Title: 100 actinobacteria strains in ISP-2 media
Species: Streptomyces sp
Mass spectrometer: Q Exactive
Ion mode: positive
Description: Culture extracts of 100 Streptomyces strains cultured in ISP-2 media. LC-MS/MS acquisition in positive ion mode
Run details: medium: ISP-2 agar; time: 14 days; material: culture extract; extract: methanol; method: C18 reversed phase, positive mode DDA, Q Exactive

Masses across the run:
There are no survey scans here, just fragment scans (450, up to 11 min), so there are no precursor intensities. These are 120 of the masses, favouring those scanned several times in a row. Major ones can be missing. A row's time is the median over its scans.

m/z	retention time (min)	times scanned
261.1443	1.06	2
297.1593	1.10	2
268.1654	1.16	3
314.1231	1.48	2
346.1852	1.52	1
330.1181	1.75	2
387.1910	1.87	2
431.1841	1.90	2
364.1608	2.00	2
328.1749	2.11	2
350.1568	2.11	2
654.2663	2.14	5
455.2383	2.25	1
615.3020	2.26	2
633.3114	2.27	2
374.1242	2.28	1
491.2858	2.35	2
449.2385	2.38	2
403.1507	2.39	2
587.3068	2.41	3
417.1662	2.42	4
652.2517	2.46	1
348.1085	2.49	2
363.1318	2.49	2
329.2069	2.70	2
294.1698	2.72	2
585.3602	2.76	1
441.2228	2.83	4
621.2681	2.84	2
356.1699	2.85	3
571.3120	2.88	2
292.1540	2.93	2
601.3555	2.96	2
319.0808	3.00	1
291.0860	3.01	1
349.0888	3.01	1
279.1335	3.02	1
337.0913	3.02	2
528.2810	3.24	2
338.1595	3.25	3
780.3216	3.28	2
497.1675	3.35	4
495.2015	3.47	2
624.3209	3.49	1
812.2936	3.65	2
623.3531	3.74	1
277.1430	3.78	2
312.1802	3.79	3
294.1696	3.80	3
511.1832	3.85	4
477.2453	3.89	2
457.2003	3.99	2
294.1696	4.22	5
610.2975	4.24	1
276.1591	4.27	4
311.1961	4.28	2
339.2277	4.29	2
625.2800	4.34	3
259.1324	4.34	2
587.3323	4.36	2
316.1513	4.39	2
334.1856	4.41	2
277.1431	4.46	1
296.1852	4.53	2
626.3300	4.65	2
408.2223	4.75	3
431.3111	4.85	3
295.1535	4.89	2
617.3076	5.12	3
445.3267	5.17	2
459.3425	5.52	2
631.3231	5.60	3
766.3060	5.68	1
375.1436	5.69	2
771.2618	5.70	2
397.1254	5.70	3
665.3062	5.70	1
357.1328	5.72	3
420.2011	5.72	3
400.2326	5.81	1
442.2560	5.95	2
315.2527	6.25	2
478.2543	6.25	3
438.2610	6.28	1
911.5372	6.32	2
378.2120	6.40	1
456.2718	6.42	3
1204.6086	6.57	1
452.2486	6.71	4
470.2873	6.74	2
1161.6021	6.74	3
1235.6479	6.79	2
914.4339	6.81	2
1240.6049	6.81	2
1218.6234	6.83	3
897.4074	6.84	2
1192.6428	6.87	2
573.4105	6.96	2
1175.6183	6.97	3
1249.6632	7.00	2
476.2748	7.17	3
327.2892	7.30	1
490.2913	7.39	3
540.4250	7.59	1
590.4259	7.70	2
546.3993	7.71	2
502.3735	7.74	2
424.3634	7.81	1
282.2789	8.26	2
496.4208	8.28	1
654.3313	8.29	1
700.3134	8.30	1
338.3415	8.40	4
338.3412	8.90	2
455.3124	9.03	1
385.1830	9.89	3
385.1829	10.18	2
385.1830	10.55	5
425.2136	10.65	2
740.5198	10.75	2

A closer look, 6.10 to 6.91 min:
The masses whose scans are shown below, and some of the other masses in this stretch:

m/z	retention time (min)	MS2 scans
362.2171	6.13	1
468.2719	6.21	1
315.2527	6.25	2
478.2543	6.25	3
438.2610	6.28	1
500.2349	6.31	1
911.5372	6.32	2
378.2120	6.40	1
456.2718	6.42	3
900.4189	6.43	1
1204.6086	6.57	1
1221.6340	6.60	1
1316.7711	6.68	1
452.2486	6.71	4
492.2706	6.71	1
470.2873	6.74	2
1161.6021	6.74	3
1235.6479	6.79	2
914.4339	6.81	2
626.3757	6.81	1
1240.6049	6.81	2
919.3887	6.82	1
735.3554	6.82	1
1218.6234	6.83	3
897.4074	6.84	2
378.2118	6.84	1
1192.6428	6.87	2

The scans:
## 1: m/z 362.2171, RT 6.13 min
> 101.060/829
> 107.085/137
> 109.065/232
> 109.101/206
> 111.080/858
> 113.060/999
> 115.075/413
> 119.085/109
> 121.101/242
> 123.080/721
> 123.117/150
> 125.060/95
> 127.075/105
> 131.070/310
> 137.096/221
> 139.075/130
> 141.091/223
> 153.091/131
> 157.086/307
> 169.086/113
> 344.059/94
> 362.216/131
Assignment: C17H32NO7+; most likely C17H28O7 as [M+NH4]+. No structure assigned.
Peak assignments: 101.060: C5H9O2+ | 107.085: C8H11+ | 109.065: C7H9O+ | 109.101: C8H13+ | 111.080: C7H11O+ | 113.060: C6H9O2+ | 115.075: C6H11O2+ | 119.085: C9H11+ | 121.101: C9H13+ | 123.080: C8H11O+ | 123.117: C9H15+ | 125.060: C7H9O2+ | 127.075: C7H11O2+ | 131.070: C6H11O3+ | 137.096: C9H13O+ | 139.075: C8H11O2+ | 141.091: C8H13O2+ | 153.091: C9H13O2+ | 157.086: C8H13O3+ | 169.086: C9H13O3+ loss of C8H19NO4 | 362.216: precursor

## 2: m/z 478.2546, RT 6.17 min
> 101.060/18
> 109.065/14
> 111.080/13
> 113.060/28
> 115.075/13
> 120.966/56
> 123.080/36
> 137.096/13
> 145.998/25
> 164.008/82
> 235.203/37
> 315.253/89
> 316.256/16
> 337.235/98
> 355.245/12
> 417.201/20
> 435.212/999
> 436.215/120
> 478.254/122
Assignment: A weak lead: LPE 15:0;O, C20H42NO8P, [M+Na]+.
Peak assignments: 164.008: C2H8NNaO4P+ | 315.253: C18H35O4+ loss of C2H7NNaO4P | 337.235: C18H34NaO4+ loss of C2H8NO4P | 435.212: C18H37NaO8P+ loss of C2H5N | 478.254: precursor

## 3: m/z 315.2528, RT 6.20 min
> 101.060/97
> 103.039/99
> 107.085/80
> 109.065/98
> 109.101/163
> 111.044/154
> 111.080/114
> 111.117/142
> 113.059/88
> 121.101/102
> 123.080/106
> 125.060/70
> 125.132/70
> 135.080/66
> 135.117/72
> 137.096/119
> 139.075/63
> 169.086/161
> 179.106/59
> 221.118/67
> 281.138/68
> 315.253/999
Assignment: Ion formula probably C18H35O4+.
Peak assignments: 101.060: C5H9O2+ | 103.039: C4H7O3+ | 107.085: C8H11+ | 109.065: C7H9O+ | 109.101: C8H13+ | 111.044: C6H7O2+ | 111.080: C7H11O+ | 111.117: C8H15+ | 113.059: C6H9O2+ | 121.101: C9H13+ | 123.080: C8H11O+ | 125.060: C7H9O2+ | 125.132: C9H17+ loss of C9H18O4 | 135.080: C9H11O+ | 135.117: C10H15+ | 137.096: C9H13O+ | 139.075: C8H11O2+ | 169.086: C9H13O3+ | 315.253: precursor

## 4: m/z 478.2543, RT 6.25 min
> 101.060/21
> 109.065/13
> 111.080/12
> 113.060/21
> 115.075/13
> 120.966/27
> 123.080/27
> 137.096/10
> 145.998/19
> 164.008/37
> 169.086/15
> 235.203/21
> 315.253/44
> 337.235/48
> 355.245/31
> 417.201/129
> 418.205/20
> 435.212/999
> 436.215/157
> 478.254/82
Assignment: A weak lead: LPE 15:0;O, C20H42NO8P, [M+Na]+.
Peak assignments: 315.253: C18H35O4+ loss of C2H7NNaO4P | 337.235: C18H34NaO4+ loss of C2H8NO4P | 417.201: C18H35NaO7P+ loss of C2H7NO | 435.212: C18H37NaO8P+ loss of C2H5N | 478.254: precursor

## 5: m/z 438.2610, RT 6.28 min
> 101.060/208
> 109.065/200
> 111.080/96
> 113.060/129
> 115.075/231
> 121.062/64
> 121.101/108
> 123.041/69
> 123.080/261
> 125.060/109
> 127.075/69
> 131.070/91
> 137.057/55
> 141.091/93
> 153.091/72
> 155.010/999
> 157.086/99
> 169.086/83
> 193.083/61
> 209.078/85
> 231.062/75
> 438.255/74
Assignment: A weak lead: LPE 15:0;O, C20H42NO8P, [M+H-H2O]+. This ion alone may not settle the call.
Peak assignments: 101.060: C5H9O2+ | 109.065: C7H9O+ | 111.080: C7H11O+ | 113.060: C6H9O2+ | 115.075: C6H11O2+ | 121.101: C9H13+ | 123.080: C8H11O+ | 125.060: C7H9O2+ | 127.075: C7H11O2+ | 131.070: C6H11O3+ | 141.091: C8H13O2+ | 153.091: C9H13O2+ | 155.010: C3H8O5P+ | 157.086: C8H13O3+ | 169.086: C9H13O3+ | 231.062: C6H16O7P+

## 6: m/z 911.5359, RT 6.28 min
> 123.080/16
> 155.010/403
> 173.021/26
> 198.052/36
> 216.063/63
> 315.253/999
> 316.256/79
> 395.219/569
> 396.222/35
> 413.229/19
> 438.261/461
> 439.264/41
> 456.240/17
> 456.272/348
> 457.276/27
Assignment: Appears at about the same time as scan 2, and the two masses fit one molecule, C20H42NO8P, as [M+Na]+ there and [2M+H]+ here. The ion is then C40H85N2O16P2+.
Peak assignments: 155.010: C3H8O5P+ | 216.063: C5H15NO6P+ | 315.253: C18H35O4+ | 438.261: C20H41NO7P+ | 456.272: C20H43NO8P+

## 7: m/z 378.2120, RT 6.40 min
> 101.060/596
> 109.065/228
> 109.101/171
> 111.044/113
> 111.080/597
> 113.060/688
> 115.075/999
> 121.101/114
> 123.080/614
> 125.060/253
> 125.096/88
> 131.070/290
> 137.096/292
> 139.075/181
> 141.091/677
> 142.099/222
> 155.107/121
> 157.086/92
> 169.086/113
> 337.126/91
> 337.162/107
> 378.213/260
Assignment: Ion formula probably C17H32NO8+.
Peak assignments: 101.060: C5H9O2+ | 109.065: C7H9O+ | 109.101: C8H13+ | 111.044: C6H7O2+ | 111.080: C7H11O+ | 113.060: C6H9O2+ | 115.075: C6H11O2+ | 121.101: C9H13+ | 123.080: C8H11O+ | 125.060: C7H9O2+ | 125.096: C8H13O+ | 131.070: C6H11O3+ | 137.096: C9H13O+ | 139.075: C8H11O2+ | 141.091: C8H13O2+ | 155.107: C9H15O2+ | 157.086: C8H13O3+ | 169.086: C9H13O3+ | 378.213: precursor

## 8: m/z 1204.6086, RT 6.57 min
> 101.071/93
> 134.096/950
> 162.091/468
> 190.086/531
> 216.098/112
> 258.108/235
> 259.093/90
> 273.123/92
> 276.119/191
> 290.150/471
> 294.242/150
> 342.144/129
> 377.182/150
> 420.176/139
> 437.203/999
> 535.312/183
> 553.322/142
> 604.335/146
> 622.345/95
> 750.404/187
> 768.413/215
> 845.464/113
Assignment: By mass alone: 134.096 C9H12N+, 101.071 C4H9N2O+.

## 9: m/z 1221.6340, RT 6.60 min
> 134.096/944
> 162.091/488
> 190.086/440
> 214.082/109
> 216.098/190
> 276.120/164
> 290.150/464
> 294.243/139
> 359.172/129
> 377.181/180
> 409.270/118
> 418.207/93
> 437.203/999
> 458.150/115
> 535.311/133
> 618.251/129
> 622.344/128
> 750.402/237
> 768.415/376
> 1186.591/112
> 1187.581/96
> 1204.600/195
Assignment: By mass alone: 134.096 C9H12N+.

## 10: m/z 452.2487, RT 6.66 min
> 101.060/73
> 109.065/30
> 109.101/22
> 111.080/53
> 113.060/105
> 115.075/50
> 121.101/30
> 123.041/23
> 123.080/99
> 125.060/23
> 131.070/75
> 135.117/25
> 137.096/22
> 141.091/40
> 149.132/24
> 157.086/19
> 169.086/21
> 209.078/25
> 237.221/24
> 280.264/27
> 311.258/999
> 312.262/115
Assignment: Ion formula probably C20H38NO10+. This ion alone may not settle the call.
Peak assignments: 101.060: C5H9O2+ | 111.080: C7H11O+ | 113.060: C6H9O2+ | 115.075: C6H11O2+ | 123.080: C8H11O+ | 131.070: C6H11O3+ | 141.091: C8H13O2+ | 311.258: C19H35O3+ loss of CH3NO7

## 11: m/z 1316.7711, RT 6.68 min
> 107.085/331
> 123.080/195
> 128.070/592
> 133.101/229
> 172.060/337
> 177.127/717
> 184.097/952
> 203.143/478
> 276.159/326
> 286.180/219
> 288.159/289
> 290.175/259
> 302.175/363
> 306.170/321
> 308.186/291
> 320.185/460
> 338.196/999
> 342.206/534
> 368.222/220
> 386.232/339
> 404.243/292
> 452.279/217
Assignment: By mass alone: 133.101 C10H13+, 107.085 C8H11+.

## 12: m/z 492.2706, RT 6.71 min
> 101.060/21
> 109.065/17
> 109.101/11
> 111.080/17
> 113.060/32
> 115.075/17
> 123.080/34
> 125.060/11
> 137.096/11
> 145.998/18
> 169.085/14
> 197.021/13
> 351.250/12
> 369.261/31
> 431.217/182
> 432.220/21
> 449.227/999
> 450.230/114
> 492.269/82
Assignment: A weak lead: LPE 16:0;O, C21H44NO8P, [M+Na]+.
Peak assignments: 431.217: C19H37NaO7P+ loss of C2H7NO | 449.227: C19H39NaO8P+ loss of C2H5N | 492.269: precursor

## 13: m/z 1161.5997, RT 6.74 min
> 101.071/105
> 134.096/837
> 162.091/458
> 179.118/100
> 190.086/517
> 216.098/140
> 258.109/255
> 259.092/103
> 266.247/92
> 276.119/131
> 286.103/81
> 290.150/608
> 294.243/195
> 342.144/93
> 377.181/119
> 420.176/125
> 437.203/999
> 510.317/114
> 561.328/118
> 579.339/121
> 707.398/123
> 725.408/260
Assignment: By mass alone: 134.096 C9H12N+, 101.071 C4H9N2O+.

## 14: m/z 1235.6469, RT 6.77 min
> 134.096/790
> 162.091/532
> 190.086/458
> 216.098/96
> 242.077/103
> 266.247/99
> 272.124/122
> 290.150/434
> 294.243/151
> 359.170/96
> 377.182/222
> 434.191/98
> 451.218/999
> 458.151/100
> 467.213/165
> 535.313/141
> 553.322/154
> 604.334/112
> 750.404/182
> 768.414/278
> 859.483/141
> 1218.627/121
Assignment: Ion formula probably C56H91N12O19+. This ion alone may not settle the call.
Peak assignments: 134.096: C9H12N+ | 162.091: C10H12NO+ | 190.086: C11H12NO2+ | 216.098: C8H14N3O4+ | 242.077: C9H12N3O5+ | 266.247: C17H32NO+ | 290.150: C15H20N3O3+ | 294.243: C18H32NO2+ | 1218.627: C56H88N11O19+ loss of NH3

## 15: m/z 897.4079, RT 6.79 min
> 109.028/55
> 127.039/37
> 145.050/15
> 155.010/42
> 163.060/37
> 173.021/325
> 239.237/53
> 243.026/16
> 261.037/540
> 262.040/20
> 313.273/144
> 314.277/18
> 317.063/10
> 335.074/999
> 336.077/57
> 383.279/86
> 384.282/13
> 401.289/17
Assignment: Ion formula probably C37H70O22P+.
Peak assignments: 109.028: C6H5O2+ | 155.010: C3H8O5P+ | 173.021: C3H10O6P+ | 239.237: C16H31O+ | 261.037: C6H14O9P+ | 313.273: C19H37O3+ | 335.074: C9H20O11P+ | 383.279: C22H39O5+
Structure candidates for C37H69O22P [M+H]+, most likely first: LPIM2(16:0/0:0), CCCCCCCCCCCCCCCC(=O)OCC(O)COP(=O)(O)OC1C(OC2OC(CO)C(O)C(O)C2O)C(O)C(O)C(O)C1OC1OC(CO)C(O)C(O)C1O (0.37) | none of these (0.63)

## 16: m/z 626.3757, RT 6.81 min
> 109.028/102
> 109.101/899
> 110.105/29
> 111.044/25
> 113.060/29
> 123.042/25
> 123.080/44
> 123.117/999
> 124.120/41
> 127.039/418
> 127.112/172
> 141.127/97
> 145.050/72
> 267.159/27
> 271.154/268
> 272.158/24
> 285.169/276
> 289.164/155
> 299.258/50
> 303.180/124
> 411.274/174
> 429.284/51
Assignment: C29H56NO13+; most likely C29H52O13 as [M+NH4]+. No structure assigned.
Peak assignments: 109.028: C6H5O2+ | 109.101: C8H13+ | 123.080: C8H11O+ | 123.117: C9H15+ | 127.039: C6H7O3+ | 127.112: C8H15O+ | 141.127: C9H17O+ | 145.050: C6H9O4+ | 271.154: C14H23O5+ | 285.169: C15H25O5+ | 289.164: C14H25O6+ | 299.258: C18H35O3+ | 303.180: C15H27O6+ | 429.284: C23H41O7+ loss of C6H15NO6

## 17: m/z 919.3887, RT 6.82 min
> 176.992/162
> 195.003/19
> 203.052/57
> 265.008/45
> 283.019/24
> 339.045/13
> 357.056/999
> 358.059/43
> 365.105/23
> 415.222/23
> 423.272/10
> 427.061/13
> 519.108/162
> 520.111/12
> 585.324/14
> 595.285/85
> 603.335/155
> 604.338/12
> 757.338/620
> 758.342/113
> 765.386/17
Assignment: Ion formula probably C37H69NaO22P+. Likely class: Glycerophospholipids.
Peak assignments: 176.992: C3H7NaO5P+ | 203.052: C6H12NaO6+ | 265.008: C6H11NaO8P+ | 595.285: C25H49NaO12P+ | 757.338: C31H59NaO17P+ loss of C6H10O5
Structure candidates for C37H69O22P [M+Na]+, most likely first: LPIM2(16:0/0:0), CCCCCCCCCCCCCCCC(=O)OCC(O)COP(=O)(O)OC1C(OC2OC(CO)C(O)C(O)C2O)C(O)C(O)C(O)C1OC1OC(CO)C(O)C(O)C1O (0.25) | none of these (0.75)

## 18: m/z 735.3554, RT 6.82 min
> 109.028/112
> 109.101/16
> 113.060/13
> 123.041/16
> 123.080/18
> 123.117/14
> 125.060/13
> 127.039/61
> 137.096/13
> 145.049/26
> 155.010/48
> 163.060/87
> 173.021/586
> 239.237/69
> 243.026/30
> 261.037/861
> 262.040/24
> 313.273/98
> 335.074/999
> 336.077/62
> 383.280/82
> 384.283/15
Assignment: [M+H]+ of C31H59O17P; a weak lead is LPIM1(16:0/0:0), CCCCCCCCCCCCCCCC(=O)OCC(O)COP(=O)(O)OC1C(O)C(O)C(O)C(O)C1OC1OC(CO)C(O)C(O)C1O or something close to it.
Peak assignments: 109.028: C6H5O2+ | 127.039: C6H7O3+ | 155.010: C3H8O5P+ | 163.060: C6H11O5+ | 173.021: C3H10O6P+ | 239.237: C16H31O+ | 261.037: C6H14O9P+ | 313.273: C19H37O3+ | 335.074: C9H20O11P+ | 383.280: C22H39O5+

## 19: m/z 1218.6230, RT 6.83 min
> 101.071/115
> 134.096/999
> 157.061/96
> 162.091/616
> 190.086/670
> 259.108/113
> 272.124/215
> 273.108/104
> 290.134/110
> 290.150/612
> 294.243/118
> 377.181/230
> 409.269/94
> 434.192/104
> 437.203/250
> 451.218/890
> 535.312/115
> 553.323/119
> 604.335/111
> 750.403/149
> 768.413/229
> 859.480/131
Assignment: Ion formula probably C56H88N11O19+.
Peak assignments: 101.071: C4H9N2O+ | 134.096: C9H12N+ | 157.061: C6H9N2O3+ | 162.091: C10H12NO+ | 190.086: C11H12NO2+ | 259.108: C14H15N2O3+ | 290.150: C15H20N3O3+ | 294.243: C18H32NO2+

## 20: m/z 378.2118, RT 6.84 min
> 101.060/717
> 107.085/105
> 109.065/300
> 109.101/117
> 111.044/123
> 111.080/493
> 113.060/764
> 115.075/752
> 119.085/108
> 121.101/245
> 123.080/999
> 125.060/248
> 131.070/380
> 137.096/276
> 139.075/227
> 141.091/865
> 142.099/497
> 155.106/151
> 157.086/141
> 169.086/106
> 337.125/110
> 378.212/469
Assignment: Ion formula probably C17H32NO8+.
Peak assignments: 101.060: C5H9O2+ | 107.085: C8H11+ | 109.065: C7H9O+ | 109.101: C8H13+ | 111.044: C6H7O2+ | 111.080: C7H11O+ | 113.060: C6H9O2+ | 115.075: C6H11O2+ | 119.085: C9H11+ | 121.101: C9H13+ | 123.080: C8H11O+ | 125.060: C7H9O2+ | 131.070: C6H11O3+ | 137.096: C9H13O+ | 139.075: C8H11O2+ | 141.091: C8H13O2+ | 155.106: C9H15O2+ | 157.086: C8H13O3+ | 169.086: C9H13O3+ | 378.212: precursor

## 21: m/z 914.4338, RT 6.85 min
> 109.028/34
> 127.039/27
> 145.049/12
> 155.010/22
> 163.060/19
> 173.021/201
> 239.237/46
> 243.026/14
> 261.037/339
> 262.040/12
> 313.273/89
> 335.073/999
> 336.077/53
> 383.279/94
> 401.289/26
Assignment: Ion formula probably C37H73NO22P+.
Peak assignments: 173.021: C3H10O6P+ | 239.237: C16H31O+ | 261.037: C6H14O9P+ | 313.273: C19H37O3+ | 335.073: C9H20O11P+ | 383.279: C22H39O5+
Structure candidates for C37H69O22P [M+NH4]+, most likely first: LPIM2(16:0/0:0), CCCCCCCCCCCCCCCC(=O)OCC(O)COP(=O)(O)OC1C(OC2OC(CO)C(O)C(O)C2O)C(O)C(O)C(O)C1OC1OC(CO)C(O)C(O)C1O (0.19) | none of these (0.81)

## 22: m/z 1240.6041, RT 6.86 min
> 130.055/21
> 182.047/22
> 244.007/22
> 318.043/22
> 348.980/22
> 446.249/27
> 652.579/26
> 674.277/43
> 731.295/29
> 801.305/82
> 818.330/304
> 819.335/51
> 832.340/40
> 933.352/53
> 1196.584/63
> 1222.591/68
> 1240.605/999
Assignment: [M+Na]+ of C56H87N11O19; a weak lead is CCC(C)CCCCCCCCCCC(=O)NC1C(=O)NC(CC(=O)O)C(=O)NC(C(O)CC(N)=O)C(=O)NC(CO)C(=O)N(C)C(CC(N)=O)C(=O)N(C)C(Cc2ccccc2)C(=O)NC(CCC(N)=O)C(=O)NC(CCC(=O)O)C(=O)OC1C or something close to it. This ion alone may not settle the call.
Peak assignments: 1222.591: C56H85N11NaO18+ loss of H2O | 1240.605: precursor

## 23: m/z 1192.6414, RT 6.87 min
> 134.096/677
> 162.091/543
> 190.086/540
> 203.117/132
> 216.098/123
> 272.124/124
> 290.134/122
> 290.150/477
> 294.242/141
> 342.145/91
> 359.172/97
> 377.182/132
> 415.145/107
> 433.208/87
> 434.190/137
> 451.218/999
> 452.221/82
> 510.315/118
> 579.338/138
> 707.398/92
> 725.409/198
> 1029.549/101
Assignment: By mass alone: 134.096 C9H12N+.

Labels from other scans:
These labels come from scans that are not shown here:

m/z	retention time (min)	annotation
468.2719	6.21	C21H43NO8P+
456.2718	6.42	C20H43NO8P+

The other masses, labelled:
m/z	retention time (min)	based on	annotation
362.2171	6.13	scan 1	probably C17H28O7 [M+NH4]+
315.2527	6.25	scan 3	tentatively C18H35O4+
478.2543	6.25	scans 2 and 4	tentatively LPE 15:0;O, C20H42NO8P [M+Na]+
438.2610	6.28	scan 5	tentatively LPE 15:0;O, C20H42NO8P [M+H-H2O]+
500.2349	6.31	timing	probably [M+2Na-H]+ of the molecule that gives 478.2543 (tentatively LPE 15:0;O)
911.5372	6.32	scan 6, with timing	probably [2M+H]+ of the molecule that gives 478.2543 (tentatively LPE 15:0;O)
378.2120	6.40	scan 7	tentatively C17H32NO8+
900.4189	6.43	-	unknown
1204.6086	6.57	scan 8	unknown
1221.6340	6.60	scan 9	unknown
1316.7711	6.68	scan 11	unknown
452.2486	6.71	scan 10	tentatively C20H38NO10+
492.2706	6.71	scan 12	tentatively LPE 16:0;O, C21H44NO8P [M+Na]+
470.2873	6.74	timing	probably [M+H]+ of the molecule that gives 492.2706 (tentatively LPE 16:0;O)
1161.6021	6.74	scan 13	unknown
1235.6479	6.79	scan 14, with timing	probably [M+NH4]+ of the molecule that gives 1240.6049 (C56H87N11O19)
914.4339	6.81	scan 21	tentatively C37H73NO22P+
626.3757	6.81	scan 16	probably C29H52O13 [M+NH4]+
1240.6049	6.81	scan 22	tentatively CCC(C)CCCCCCCCCCC(=O)NC1C(=O)NC(CC(=O)O)C(=O)NC(C(O)CC(N)=O)C(=O)NC(CO)C(=O)N(C)C(CC(N)=O)C(=O)N(C)C(Cc2ccccc2)C(=O)NC(CCC(N)=O)C(=O)NC(CCC(=O)O)C(=O)OC1C or an isomer, C56H87N11O19 [M+Na]+
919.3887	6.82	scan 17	tentatively C37H69NaO22P+
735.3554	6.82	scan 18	tentatively LPIM1(16:0/0:0) or an isomer, C31H59O17P [M+H]+
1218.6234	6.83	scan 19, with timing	probably [M+H]+ of the molecule that gives 1240.6049 (C56H87N11O19)
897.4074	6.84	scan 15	tentatively C37H70O22P+
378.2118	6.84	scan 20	tentatively C17H32NO8+
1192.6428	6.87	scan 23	unknown

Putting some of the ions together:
- At 6.25 min, 3 masses probably come from one molecule, tentatively LPE 15:0;O (C20H42NO8P): 478.2543 [M+Na]+, 500.2349 [M+2Na-H]+ and 911.5372 [2M+H]+.
- At 6.71 min, 2 masses probably come from one molecule, tentatively LPE 16:0;O (C21H44NO8P): 492.2706 [M+Na]+ and 470.2873 [M+H]+.
- At 6.81 min, 3 masses probably come from one molecule, tentatively CCC(C)CCCCCCCCCCC(=O)NC1C(=O)NC(CC(=O)O)C(=O)NC(C(O)CC(N)=O)C(=O)NC(CO)C(=O)N(C)C(CC(N)=O)C(=O)N(C)C(Cc2ccccc2)C(=O)NC(CCC(N)=O)C(=O)NC(CCC(=O)O)C(=O)OC1C or an isomer (C56H87N11O19): 1240.6049 [M+Na]+, 1218.6234 [M+H]+ and 1235.6479 [M+NH4]+.